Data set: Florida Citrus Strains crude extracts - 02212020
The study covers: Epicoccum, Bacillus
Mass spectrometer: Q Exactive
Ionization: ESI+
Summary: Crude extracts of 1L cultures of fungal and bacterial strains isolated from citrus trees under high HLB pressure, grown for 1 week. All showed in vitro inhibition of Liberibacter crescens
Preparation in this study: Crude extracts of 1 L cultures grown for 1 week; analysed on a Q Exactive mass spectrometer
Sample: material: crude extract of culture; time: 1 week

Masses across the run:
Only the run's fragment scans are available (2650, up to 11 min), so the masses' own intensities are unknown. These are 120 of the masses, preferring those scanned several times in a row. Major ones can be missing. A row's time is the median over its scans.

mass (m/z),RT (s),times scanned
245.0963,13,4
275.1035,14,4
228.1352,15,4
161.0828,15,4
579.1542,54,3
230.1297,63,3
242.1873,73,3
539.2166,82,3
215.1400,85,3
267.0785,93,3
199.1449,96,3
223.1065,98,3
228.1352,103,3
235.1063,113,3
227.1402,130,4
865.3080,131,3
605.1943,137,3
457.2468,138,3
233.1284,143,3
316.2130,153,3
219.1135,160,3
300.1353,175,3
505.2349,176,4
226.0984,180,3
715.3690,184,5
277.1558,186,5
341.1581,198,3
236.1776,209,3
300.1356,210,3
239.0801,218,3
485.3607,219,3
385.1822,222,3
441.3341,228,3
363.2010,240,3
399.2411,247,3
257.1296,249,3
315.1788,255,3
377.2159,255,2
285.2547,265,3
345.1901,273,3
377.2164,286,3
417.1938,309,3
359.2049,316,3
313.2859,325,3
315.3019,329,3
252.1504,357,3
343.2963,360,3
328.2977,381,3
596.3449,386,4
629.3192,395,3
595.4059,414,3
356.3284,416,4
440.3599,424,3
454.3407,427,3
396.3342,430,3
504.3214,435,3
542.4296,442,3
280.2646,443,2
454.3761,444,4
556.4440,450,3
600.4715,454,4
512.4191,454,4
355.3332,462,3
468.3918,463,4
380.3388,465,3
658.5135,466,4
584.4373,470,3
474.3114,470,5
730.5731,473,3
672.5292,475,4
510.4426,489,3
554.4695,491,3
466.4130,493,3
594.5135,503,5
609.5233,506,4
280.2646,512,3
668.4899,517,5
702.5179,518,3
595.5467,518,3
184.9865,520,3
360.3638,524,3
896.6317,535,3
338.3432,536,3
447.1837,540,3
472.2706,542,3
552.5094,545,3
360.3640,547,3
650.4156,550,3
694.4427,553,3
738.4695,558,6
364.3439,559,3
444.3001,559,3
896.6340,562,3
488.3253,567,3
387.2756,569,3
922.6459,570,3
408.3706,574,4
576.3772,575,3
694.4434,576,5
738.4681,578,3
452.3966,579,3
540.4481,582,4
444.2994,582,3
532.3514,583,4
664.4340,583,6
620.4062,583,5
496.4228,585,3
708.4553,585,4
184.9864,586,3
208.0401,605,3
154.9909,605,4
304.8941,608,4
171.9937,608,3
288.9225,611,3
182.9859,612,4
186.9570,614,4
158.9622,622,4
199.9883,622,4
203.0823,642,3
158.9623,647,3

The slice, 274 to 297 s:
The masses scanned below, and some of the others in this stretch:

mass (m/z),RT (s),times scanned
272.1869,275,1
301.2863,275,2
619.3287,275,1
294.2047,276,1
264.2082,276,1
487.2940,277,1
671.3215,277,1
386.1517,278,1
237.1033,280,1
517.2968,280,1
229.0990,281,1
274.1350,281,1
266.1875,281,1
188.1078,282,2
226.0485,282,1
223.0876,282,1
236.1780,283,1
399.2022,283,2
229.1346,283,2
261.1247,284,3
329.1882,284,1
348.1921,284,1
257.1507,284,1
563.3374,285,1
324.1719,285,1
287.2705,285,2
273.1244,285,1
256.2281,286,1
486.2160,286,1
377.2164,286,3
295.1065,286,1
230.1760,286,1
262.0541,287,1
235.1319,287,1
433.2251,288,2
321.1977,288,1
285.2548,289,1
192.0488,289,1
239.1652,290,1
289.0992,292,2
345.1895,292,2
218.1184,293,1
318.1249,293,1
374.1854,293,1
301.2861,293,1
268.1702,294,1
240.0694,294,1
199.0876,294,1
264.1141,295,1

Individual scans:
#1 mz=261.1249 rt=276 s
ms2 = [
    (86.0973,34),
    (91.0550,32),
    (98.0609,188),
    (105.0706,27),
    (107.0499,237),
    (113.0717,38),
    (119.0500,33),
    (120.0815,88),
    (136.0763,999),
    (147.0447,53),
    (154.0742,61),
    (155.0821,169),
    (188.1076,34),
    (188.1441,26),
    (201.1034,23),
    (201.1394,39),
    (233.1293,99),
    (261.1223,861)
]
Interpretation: C14H16N2O3, [M+H]+: cyclo(tyrosyl-prolyl) or an isomer (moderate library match). O=C1NC(Cc2ccc(O)cc2)C(=O)N2CCCC12. Belongs to Organic acids and derivatives > Carboxylic acids and derivatives.
Fragment ions:
  m/z 98.0609 C5H8NO+ (loss of C9H9NO2)
  m/z 107.0499 C7H7O+ (loss of C7H10N2O2)
  m/z 113.0717 C5H9N2O+ (loss of C9H8O2)
  m/z 119.0500 C8H7O+ (loss of C6H10N2O2)
  m/z 136.0763 C8H10NO+ (loss of C6H7NO2)
  m/z 147.0447 C9H7O2+ (loss of C5H10N2O)
  m/z 155.0821 C7H11N2O2+ (loss of C7H6O)
  m/z 188.1076 C12H14NO+ (loss of C2H3NO2)
  m/z 233.1293 C13H17N2O2+ (loss of CO)
  m/z 261.1223 C14H17N2O3+ (precursor)

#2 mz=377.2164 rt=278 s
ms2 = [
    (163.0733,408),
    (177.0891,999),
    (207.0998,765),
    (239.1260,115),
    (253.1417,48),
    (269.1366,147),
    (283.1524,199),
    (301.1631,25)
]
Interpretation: C14H28N6O6, [M+H]+, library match (level 2). SMILES COCN(CO)c1nc(N(COC)COC)nc(N(COC)COC)n1.
Fragment ions:
  m/z 163.0733 C6H7N6+
  m/z 177.0891 C7H9N6+
  m/z 207.0998 C8H11N6O+
  m/z 239.1260 C8H19N2O6+ (loss of C6H10N4)
  m/z 253.1417 C9H21N2O6+ (loss of C5H8N4)
  m/z 283.1524 C11H19N6O3+
  m/z 301.1631 C11H21N6O4+ (loss of C3H8O2)

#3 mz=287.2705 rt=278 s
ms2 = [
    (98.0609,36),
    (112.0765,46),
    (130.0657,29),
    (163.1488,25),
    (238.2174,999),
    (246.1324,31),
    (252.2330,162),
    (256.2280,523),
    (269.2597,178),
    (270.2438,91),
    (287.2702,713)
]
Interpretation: Ion C16H35N2O2+, likely [M+H]+ of C16H34N2O2; structure open. (p = 0.94).
Fragment ions:
  m/z 112.0765 C6H10NO+
  m/z 238.2174 C15H28NO+
  m/z 252.2330 C16H30NO+ (loss of H2O + NH3)
  m/z 256.2280 C15H30NO2+ (loss of CH5N)
  m/z 269.2597 C16H33N2O+ (loss of H2O)
  m/z 270.2438 C16H32NO2+ (loss of NH3)
  m/z 287.2702 C16H35N2O2+ (precursor)

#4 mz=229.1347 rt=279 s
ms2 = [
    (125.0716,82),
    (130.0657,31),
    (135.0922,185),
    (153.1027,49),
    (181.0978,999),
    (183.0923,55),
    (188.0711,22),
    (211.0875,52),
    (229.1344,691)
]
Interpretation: Best ion formula, uncertain: C14H17N2O+.

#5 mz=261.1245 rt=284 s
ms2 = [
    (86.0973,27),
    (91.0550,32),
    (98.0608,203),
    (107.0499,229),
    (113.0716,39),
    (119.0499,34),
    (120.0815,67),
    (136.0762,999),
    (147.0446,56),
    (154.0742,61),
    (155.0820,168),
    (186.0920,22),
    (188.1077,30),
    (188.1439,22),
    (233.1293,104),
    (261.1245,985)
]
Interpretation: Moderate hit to cyclo(tyrosyl-prolyl), O=C1NC(Cc2ccc(O)cc2)C(=O)N2CCCC12; C14H16N2O3 as [M+H]+. The formula is firmer than the structure. Belongs to Organic acids and derivatives / Carboxylic acids and derivatives.
Fragment ions:
  m/z 98.0608 C5H8NO+ (loss of C9H9NO2)
  m/z 107.0499 C7H7O+ (loss of C7H10N2O2)
  m/z 113.0716 C5H9N2O+ (loss of C9H8O2)
  m/z 119.0499 C8H7O+ (loss of C6H10N2O2)
  m/z 136.0762 C8H10NO+ (loss of C6H7NO2)
  m/z 147.0446 C9H7O2+ (loss of C5H10N2O)
  m/z 155.0820 C7H11N2O2+ (loss of C7H6O)
  m/z 188.1077 C12H14NO+ (loss of C2H3NO2)
  m/z 233.1293 C13H17N2O2+ (loss of CO)
  m/z 261.1245 C14H17N2O3+ (precursor)

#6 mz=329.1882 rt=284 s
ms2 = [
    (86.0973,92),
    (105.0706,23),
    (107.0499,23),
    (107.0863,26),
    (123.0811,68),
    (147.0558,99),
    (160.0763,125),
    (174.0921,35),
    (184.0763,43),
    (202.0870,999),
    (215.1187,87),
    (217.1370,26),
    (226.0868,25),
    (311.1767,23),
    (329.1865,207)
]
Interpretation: Best ion formula, uncertain: C19H25N2O3+. (p = 0.64).
Fragment ions:
  m/z 86.0973 C5H12N+
  m/z 123.0811 C8H11O+
  m/z 147.0558 C8H7N2O+ (loss of C11H18O2)
  m/z 160.0763 C10H10NO+ (loss of C9H15NO2)
  m/z 184.0763 C12H10NO+ (loss of C7H15NO2)
  m/z 202.0870 C12H12NO2+ (loss of C7H13NO)
  m/z 215.1187 C13H15N2O+ (loss of C6H10O2)
  m/z 329.1865 C19H25N2O3+ (precursor)

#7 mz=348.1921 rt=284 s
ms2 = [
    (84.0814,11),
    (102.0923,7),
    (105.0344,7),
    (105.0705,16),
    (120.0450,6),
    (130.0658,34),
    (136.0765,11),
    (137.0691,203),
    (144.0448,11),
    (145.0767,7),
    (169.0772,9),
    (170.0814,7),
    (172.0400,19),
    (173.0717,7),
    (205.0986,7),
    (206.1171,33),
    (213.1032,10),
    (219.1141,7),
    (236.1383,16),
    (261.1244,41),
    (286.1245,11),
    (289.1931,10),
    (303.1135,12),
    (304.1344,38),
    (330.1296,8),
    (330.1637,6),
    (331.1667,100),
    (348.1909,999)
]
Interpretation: Neutral losses: NH3 to 331.1667. Formula candidates: C18H26N3O4+ 0.59. The first would be C18H25N3O4 as [M+H]+. If C18H26N3O4+: assigned ions: 331.1667 C18H23N2O4+, 289.1931 C17H25N2O2+, 261.1244 C14H17N2O3+, 213.1032 C13H13N2O+, 172.0400 C10H6NO2+, 169.0772 C11H9N2+, 144.0448 C9H6NO+, 136.0765 C8H10NO+, 130.0658 C9H8N+, 105.0705 C8H9+, 84.0814 C5H10N+. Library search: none.

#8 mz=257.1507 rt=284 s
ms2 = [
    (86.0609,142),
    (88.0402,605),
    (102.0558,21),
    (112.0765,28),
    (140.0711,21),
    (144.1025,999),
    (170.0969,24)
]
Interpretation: Best ion formula, uncertain: C12H21N2O4+. (p = 0.51).
Fragment ions:
  m/z 86.0609 C4H8NO+ (loss of C8H13NO3)
  m/z 88.0402 C3H6NO2+ (loss of C9H15NO2)
  m/z 144.1025 C7H14NO2+ (loss of C5H7NO2)

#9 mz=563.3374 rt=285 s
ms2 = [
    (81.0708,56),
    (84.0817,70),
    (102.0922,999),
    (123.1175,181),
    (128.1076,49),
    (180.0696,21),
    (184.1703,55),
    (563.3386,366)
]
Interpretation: Small ions: 123.1175 C9H15+, 102.0922 C5H12NO+, 84.0817 C5H10N+, 81.0708 C6H9+. No formula scored well. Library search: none.

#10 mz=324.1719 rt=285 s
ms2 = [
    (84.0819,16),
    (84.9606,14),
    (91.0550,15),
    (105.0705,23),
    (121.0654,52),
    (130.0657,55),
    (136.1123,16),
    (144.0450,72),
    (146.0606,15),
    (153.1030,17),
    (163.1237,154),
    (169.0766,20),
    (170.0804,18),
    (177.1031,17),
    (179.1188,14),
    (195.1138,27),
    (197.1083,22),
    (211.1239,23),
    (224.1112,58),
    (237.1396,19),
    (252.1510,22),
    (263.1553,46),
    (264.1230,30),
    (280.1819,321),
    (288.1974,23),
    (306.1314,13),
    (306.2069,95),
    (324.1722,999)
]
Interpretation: Ion C19H22N3O2+, likely [M+H]+ of C19H21N3O2; structure open. (p = 0.83).
Fragment ions:
  m/z 84.0819 C5H10N+
  m/z 91.0550 C7H7+
  m/z 105.0705 C8H9+
  m/z 121.0654 C8H9O+
  m/z 130.0657 C9H8N+ (loss of C10H14N2O2)
  m/z 136.1123 C9H14N+ (loss of C10H8N2O2)
  m/z 144.0450 C9H6NO+ (loss of C10H16N2O)
  m/z 146.0606 C9H8NO+ (loss of C10H14N2O)
  m/z 153.1030 C8H13N2O+ (loss of C11H9NO)
  m/z 163.1237 C10H15N2+ (loss of C9H7NO2)
  m/z 169.0766 C11H9N2+ (loss of C8H13NO2)
  m/z 177.1031 C10H13N2O+ (loss of C9H9NO)
  m/z 179.1188 C10H15N2O+ (loss of C9H7NO)
  m/z 195.1138 C10H15N2O2+ (loss of C9H7N)
  m/z 197.1083 C13H13N2+ (loss of C6H9NO2)
  m/z 211.1239 C14H15N2+ (loss of C5H7NO2)
  m/z 237.1396 C16H17N2+ (loss of C3H5NO2)
  m/z 252.1510 C16H18N3+ (loss of C3H4O2)
  m/z 263.1553 C18H19N2+ (loss of CH3NO2)
  m/z 280.1819 C18H22N3+ (loss of CO2)
  m/z 324.1722 C19H22N3O2+ (precursor)

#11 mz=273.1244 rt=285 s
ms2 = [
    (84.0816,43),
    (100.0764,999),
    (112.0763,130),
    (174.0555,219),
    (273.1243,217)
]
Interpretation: Ion C15H17N2O3+, likely [M+H]+ of C15H16N2O3; structure open. (p = 0.93).
Fragment ions:
  m/z 84.0816 C5H10N+ (loss of C10H7NO3)
  m/z 100.0764 C5H10NO+ (loss of C10H7NO2)
  m/z 112.0763 C6H10NO+ (loss of C9H7NO2)
  m/z 174.0555 C10H8NO2+ (loss of C5H9NO)
  m/z 273.1243 C15H17N2O3+ (precursor)

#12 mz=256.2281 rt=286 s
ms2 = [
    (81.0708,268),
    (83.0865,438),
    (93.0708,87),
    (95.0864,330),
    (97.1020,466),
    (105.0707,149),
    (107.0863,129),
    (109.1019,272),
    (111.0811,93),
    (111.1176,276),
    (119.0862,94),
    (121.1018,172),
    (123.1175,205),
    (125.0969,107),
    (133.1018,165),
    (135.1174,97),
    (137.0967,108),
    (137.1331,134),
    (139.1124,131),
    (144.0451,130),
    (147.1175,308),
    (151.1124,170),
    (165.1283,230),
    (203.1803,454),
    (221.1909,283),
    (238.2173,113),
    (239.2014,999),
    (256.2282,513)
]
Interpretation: Composition C15H30NO2+; not identified further. (p = 0.99).
Fragment ions:
  m/z 81.0708 C6H9+ (loss of C9H21NO2)
  m/z 83.0865 C6H11+ (loss of C9H19NO2)
  m/z 93.0708 C7H9+
  m/z 95.0864 C7H11+ (loss of C8H19NO2)
  m/z 97.1020 C7H13+ (loss of C8H17NO2)
  m/z 105.0707 C8H9+
  m/z 107.0863 C8H11+
  m/z 109.1019 C8H13+ (loss of C7H17NO2)
  m/z 111.0811 C7H11O+ (loss of C8H19NO)
  m/z 111.1176 C8H15+ (loss of C7H15NO2)
  m/z 119.0862 C9H11+
  m/z 121.1018 C9H13+
  m/z 123.1175 C9H15+ (loss of C6H15NO2)
  m/z 125.0969 C8H13O+ (loss of C7H17NO)
  m/z 133.1018 C10H13+
  m/z 135.1174 C10H15+
  m/z 137.0967 C9H13O+
  m/z 137.1331 C10H17+ (loss of C5H13NO2)
  m/z 139.1124 C9H15O+ (loss of C6H15NO)
  m/z 203.1803 C15H23+ (loss of 2 H2O + NH3)
  m/z 221.1909 C15H25O+ (loss of H2O + NH3)
  m/z 238.2173 C15H28NO+ (loss of H2O)
  m/z 239.2014 C15H27O2+ (loss of NH3)
  m/z 256.2282 C15H30NO2+ (precursor)

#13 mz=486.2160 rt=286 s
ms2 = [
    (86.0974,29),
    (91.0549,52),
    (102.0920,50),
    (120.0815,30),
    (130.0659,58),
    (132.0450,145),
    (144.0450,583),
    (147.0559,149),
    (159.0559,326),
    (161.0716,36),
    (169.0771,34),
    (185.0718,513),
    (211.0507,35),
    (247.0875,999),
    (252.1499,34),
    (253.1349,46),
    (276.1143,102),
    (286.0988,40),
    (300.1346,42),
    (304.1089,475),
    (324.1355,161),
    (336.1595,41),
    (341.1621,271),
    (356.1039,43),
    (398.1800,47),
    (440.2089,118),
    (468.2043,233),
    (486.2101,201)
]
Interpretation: Ion C27H28N5O4+, likely [M+H]+ of C27H27N5O4; structure open. (p = 0.83).
Fragment ions:
  m/z 91.0549 C7H7+
  m/z 102.0920 C5H12NO+
  m/z 130.0659 C9H8N+
  m/z 132.0450 C8H6NO+
  m/z 144.0450 C9H6NO+
  m/z 147.0559 C8H7N2O+
  m/z 159.0559 C9H7N2O+
  m/z 185.0718 C11H9N2O+
  m/z 247.0875 C16H11N2O+
  m/z 253.1349 C16H17N2O+
  m/z 276.1143 C17H14N3O+
  m/z 304.1089 C18H14N3O2+ (loss of C9H14N2O2)
  m/z 324.1355 C18H18N3O3+ (loss of C9H10N2O)
  m/z 341.1621 C18H21N4O3+ (loss of C9H7NO)
  m/z 356.1039 C21H14N3O3+ (loss of C6H14N2O)
  m/z 440.2089 C26H26N5O2+ (loss of CH2O2)
  m/z 468.2043 C27H26N5O3+ (loss of H2O)

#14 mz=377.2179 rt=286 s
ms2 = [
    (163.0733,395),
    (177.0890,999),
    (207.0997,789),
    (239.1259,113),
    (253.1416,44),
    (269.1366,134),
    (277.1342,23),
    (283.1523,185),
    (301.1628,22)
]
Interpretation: [M+H]+ of C14H28N6O6: COCN(CO)c1nc(N(COC)COC)nc(N(COC)COC)n1. (p = 0.95).
Fragment ions:
  m/z 163.0733 C6H7N6+
  m/z 177.0890 C7H9N6+
  m/z 207.0997 C8H11N6O+
  m/z 239.1259 C8H19N2O6+ (loss of C6H10N4)
  m/z 253.1416 C9H21N2O6+ (loss of C5H8N4)
  m/z 283.1523 C11H19N6O3+
Ranked candidates for C14H28N6O6 [M+H]+:
  COCN(CO)c1nc(N(COC)COC)nc(N(COC)COC)n1 0.95
  none of these 0.05

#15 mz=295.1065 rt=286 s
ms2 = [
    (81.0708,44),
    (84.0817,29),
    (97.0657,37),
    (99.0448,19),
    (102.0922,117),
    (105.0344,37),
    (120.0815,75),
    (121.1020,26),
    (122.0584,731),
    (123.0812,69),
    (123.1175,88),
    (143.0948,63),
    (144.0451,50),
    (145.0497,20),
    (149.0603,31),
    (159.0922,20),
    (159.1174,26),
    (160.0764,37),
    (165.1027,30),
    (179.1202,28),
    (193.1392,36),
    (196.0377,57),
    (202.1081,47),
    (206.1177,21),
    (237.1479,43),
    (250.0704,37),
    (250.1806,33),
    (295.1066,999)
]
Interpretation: Comes out with scan 11, and together they fit one molecule, C15H16N2O3, as [M+H]+ there and [M+Na]+ here. The ion is then C15H16N2NaO3+.
Fragment ions:
  m/z 81.0708 C6H9+
  m/z 97.0657 C6H9O+ (loss of C9H7N2NaO2)
  m/z 102.0922 C5H12NO+ (loss of C10H4NNaO2)
  m/z 105.0344 C7H5O+ (loss of C8H11N2NaO2)
  m/z 120.0815 C8H10N+ (loss of C7H6NNaO3)
  m/z 122.0584 C5H9NNaO+ (loss of C10H7NO2)
  m/z 123.0812 C8H11O+ (loss of C7H5N2NaO2)
  m/z 144.0451 C9H6NO+ (loss of C6H10NNaO2)
  m/z 149.0603 C9H9O2+ (loss of C6H7N2NaO)
  m/z 160.0764 C10H10NO+ (loss of C5H6NNaO2)
  m/z 165.1027 C9H13N2O+ (loss of C6H3NaO2)
  m/z 196.0377 C10H7NNaO2+ (loss of C5H9NO)
  m/z 295.1066 C15H16N2NaO3+ (precursor)

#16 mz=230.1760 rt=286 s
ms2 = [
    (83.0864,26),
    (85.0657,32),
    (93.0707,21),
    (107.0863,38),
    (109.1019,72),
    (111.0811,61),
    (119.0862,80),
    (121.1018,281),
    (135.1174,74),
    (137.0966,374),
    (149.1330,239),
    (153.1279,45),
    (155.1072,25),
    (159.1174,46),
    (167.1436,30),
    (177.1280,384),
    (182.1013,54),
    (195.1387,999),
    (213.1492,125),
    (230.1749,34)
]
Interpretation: Ion C12H24NO3+, likely [M+NH4]+ of C12H20O3; structure open. (p = 0.97). Class: Lactones.
Fragment ions:
  m/z 109.1019 C8H13+ (loss of C4H11NO3)
  m/z 111.0811 C7H11O+ (loss of C5H13NO2)
  m/z 119.0862 C9H11+
  m/z 121.1018 C9H13+
  m/z 135.1174 C10H15+
  m/z 137.0966 C9H13O+
  m/z 149.1330 C11H17+
  m/z 153.1279 C10H17O+ (loss of C2H7NO2)
  m/z 159.1174 C12H15+
  m/z 177.1280 C12H17O+ (loss of 2 H2O + NH3)
  m/z 195.1387 C12H19O2+ (loss of H2O + NH3)
  m/z 213.1492 C12H21O3+ (loss of NH3)
  m/z 230.1749 C12H24NO3+ (precursor)

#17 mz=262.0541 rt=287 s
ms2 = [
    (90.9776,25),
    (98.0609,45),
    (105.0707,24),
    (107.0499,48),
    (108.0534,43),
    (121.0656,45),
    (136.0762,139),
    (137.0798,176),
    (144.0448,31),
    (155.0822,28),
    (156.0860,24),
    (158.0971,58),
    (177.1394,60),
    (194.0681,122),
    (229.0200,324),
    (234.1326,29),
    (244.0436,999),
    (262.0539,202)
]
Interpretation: Ion C13H12NO3S+, likely [M+H]+ of C13H11NO3S; structure open. (p = 0.81).
Fragment ions:
  m/z 98.0609 C5H8NO+ (loss of C8H4O2S)
  m/z 107.0499 C7H7O+ (loss of C6H5NO2S)
  m/z 121.0656 C8H9O+ (loss of C5H3NO2S)
  m/z 158.0971 C11H12N+ (loss of C2O3S)
  m/z 229.0200 C12H7NO2S+•
  m/z 244.0436 C13H10NO2S+ (loss of H2O)
  m/z 262.0539 C13H12NO3S+ (precursor)

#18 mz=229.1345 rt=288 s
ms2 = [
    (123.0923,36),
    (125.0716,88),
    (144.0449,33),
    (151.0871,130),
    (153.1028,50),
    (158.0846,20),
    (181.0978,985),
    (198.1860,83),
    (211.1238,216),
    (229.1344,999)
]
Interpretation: Best ion formula, uncertain: C14H17N2O+.

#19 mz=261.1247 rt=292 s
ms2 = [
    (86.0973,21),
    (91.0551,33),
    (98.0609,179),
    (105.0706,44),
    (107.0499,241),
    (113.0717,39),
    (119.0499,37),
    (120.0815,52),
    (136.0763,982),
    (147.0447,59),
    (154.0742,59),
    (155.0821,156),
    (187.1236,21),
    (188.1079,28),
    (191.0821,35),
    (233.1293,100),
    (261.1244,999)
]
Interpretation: Formula C14H16N2O3, ion [M+H]+. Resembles cyclo(tyrosyl-prolyl) (O=C1NC(Cc2ccc(O)cc2)C(=O)N2CCCC12) but not peak for peak; possibly an isomer. (Organic acids and derivatives > Carboxylic acids and derivatives).
Fragment ions:
  m/z 98.0609 C5H8NO+ (loss of C9H9NO2)
  m/z 107.0499 C7H7O+ (loss of C7H10N2O2)
  m/z 113.0717 C5H9N2O+ (loss of C9H8O2)
  m/z 119.0499 C8H7O+ (loss of C6H10N2O2)
  m/z 136.0763 C8H10NO+ (loss of C6H7NO2)
  m/z 147.0447 C9H7O2+ (loss of C5H10N2O)
  m/z 155.0821 C7H11N2O2+ (loss of C7H6O)
  m/z 188.1079 C12H14NO+ (loss of C2H3NO2)
  m/z 233.1293 C13H17N2O2+ (loss of CO)
  m/z 261.1244 C14H17N2O3+ (precursor)

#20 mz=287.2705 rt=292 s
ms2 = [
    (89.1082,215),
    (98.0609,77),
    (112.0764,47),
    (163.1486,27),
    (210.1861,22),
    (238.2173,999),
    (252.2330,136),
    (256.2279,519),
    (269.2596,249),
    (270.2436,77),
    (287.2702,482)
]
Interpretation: Ion C16H35N2O2+, likely [M+H]+ of C16H34N2O2; structure open. (p = 0.94).
Fragment ions:
  m/z 89.1082 C4H13N2+ (loss of C12H22O2)
  m/z 98.0609 C5H8NO+
  m/z 112.0764 C6H10NO+
  m/z 238.2173 C15H28NO+
  m/z 252.2330 C16H30NO+ (loss of H2O + NH3)
  m/z 256.2279 C15H30NO2+ (loss of CH5N)
  m/z 269.2596 C16H33N2O+ (loss of H2O)
  m/z 270.2436 C16H32NO2+ (loss of NH3)
  m/z 287.2702 C16H35N2O2+ (precursor)

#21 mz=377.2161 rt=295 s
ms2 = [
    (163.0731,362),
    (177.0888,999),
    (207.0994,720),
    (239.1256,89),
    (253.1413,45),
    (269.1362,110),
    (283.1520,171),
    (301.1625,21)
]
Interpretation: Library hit: COCN(CO)c1nc(N(COC)COC)nc(N(COC)COC)n1; C14H28N6O6; [M+H]+.
Fragment ions:
  m/z 239.1256 C8H19N2O6+ (loss of C6H10N4)
  m/z 253.1413 C9H21N2O6+ (loss of C5H8N4)
  m/z 283.1520 C11H19N6O3+
  m/z 301.1625 C11H21N6O4+ (loss of C3H8O2)

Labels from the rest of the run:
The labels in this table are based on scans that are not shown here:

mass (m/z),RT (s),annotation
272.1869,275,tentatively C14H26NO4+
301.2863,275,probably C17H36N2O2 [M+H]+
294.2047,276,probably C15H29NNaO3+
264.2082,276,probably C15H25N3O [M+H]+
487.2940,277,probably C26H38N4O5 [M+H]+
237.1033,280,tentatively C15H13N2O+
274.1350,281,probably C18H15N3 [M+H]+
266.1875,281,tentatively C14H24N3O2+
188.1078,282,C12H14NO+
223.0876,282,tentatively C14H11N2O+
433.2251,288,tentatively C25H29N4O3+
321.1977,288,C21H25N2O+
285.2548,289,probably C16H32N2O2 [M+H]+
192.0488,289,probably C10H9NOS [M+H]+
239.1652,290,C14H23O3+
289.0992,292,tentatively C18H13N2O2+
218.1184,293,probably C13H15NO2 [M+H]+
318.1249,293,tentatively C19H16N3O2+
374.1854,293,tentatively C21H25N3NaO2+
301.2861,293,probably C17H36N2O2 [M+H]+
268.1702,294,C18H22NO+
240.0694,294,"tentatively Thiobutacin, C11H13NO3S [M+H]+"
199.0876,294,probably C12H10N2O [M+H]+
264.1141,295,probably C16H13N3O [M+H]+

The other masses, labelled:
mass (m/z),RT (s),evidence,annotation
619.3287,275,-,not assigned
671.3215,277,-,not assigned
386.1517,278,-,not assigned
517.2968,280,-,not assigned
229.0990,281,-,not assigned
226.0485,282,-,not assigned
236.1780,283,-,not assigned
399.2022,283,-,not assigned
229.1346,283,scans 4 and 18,tentatively C14H17N2O+
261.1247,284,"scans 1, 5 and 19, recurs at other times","tentatively cyclo(tyrosyl-prolyl) or an isomer, C14H16N2O3 [M+H]+ (perhaps background, or a peak's tail)"
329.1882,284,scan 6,tentatively C19H25N2O3+
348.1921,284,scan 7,not assigned
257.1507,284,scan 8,tentatively C12H21N2O4+
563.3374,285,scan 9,not assigned
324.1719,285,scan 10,probably C19H21N3O2 [M+H]+
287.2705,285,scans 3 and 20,probably C16H34N2O2 [M+H]+
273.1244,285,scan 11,probably C15H16N2O3 [M+H]+
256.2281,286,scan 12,C15H30NO2+
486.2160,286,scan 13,probably C27H27N5O4 [M+H]+
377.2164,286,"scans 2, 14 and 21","putatively COCN(CO)c1nc(N(COC)COC)nc(N(COC)COC)n1, C14H28N6O6 [M+H]+, usually a lab contaminant"
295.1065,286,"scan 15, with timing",probably [M+Na]+ of the molecule that gives 273.1244 (C15H16N2O3)
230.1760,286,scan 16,probably C12H20O3 [M+NH4]+
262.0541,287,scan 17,probably C13H11NO3S [M+H]+
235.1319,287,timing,probably [M+Na]+ of the molecule that gives 230.1760 (C12H20O3)
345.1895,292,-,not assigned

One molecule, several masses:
- At 285 s, 2 masses probably come from one molecule, C15H16N2O3: 273.1244 [M+H]+ and 295.1065 [M+Na]+.
- At 286 s, 2 masses probably come from one molecule, C12H20O3: 230.1760 [M+NH4]+ and 235.1319 [M+Na]+.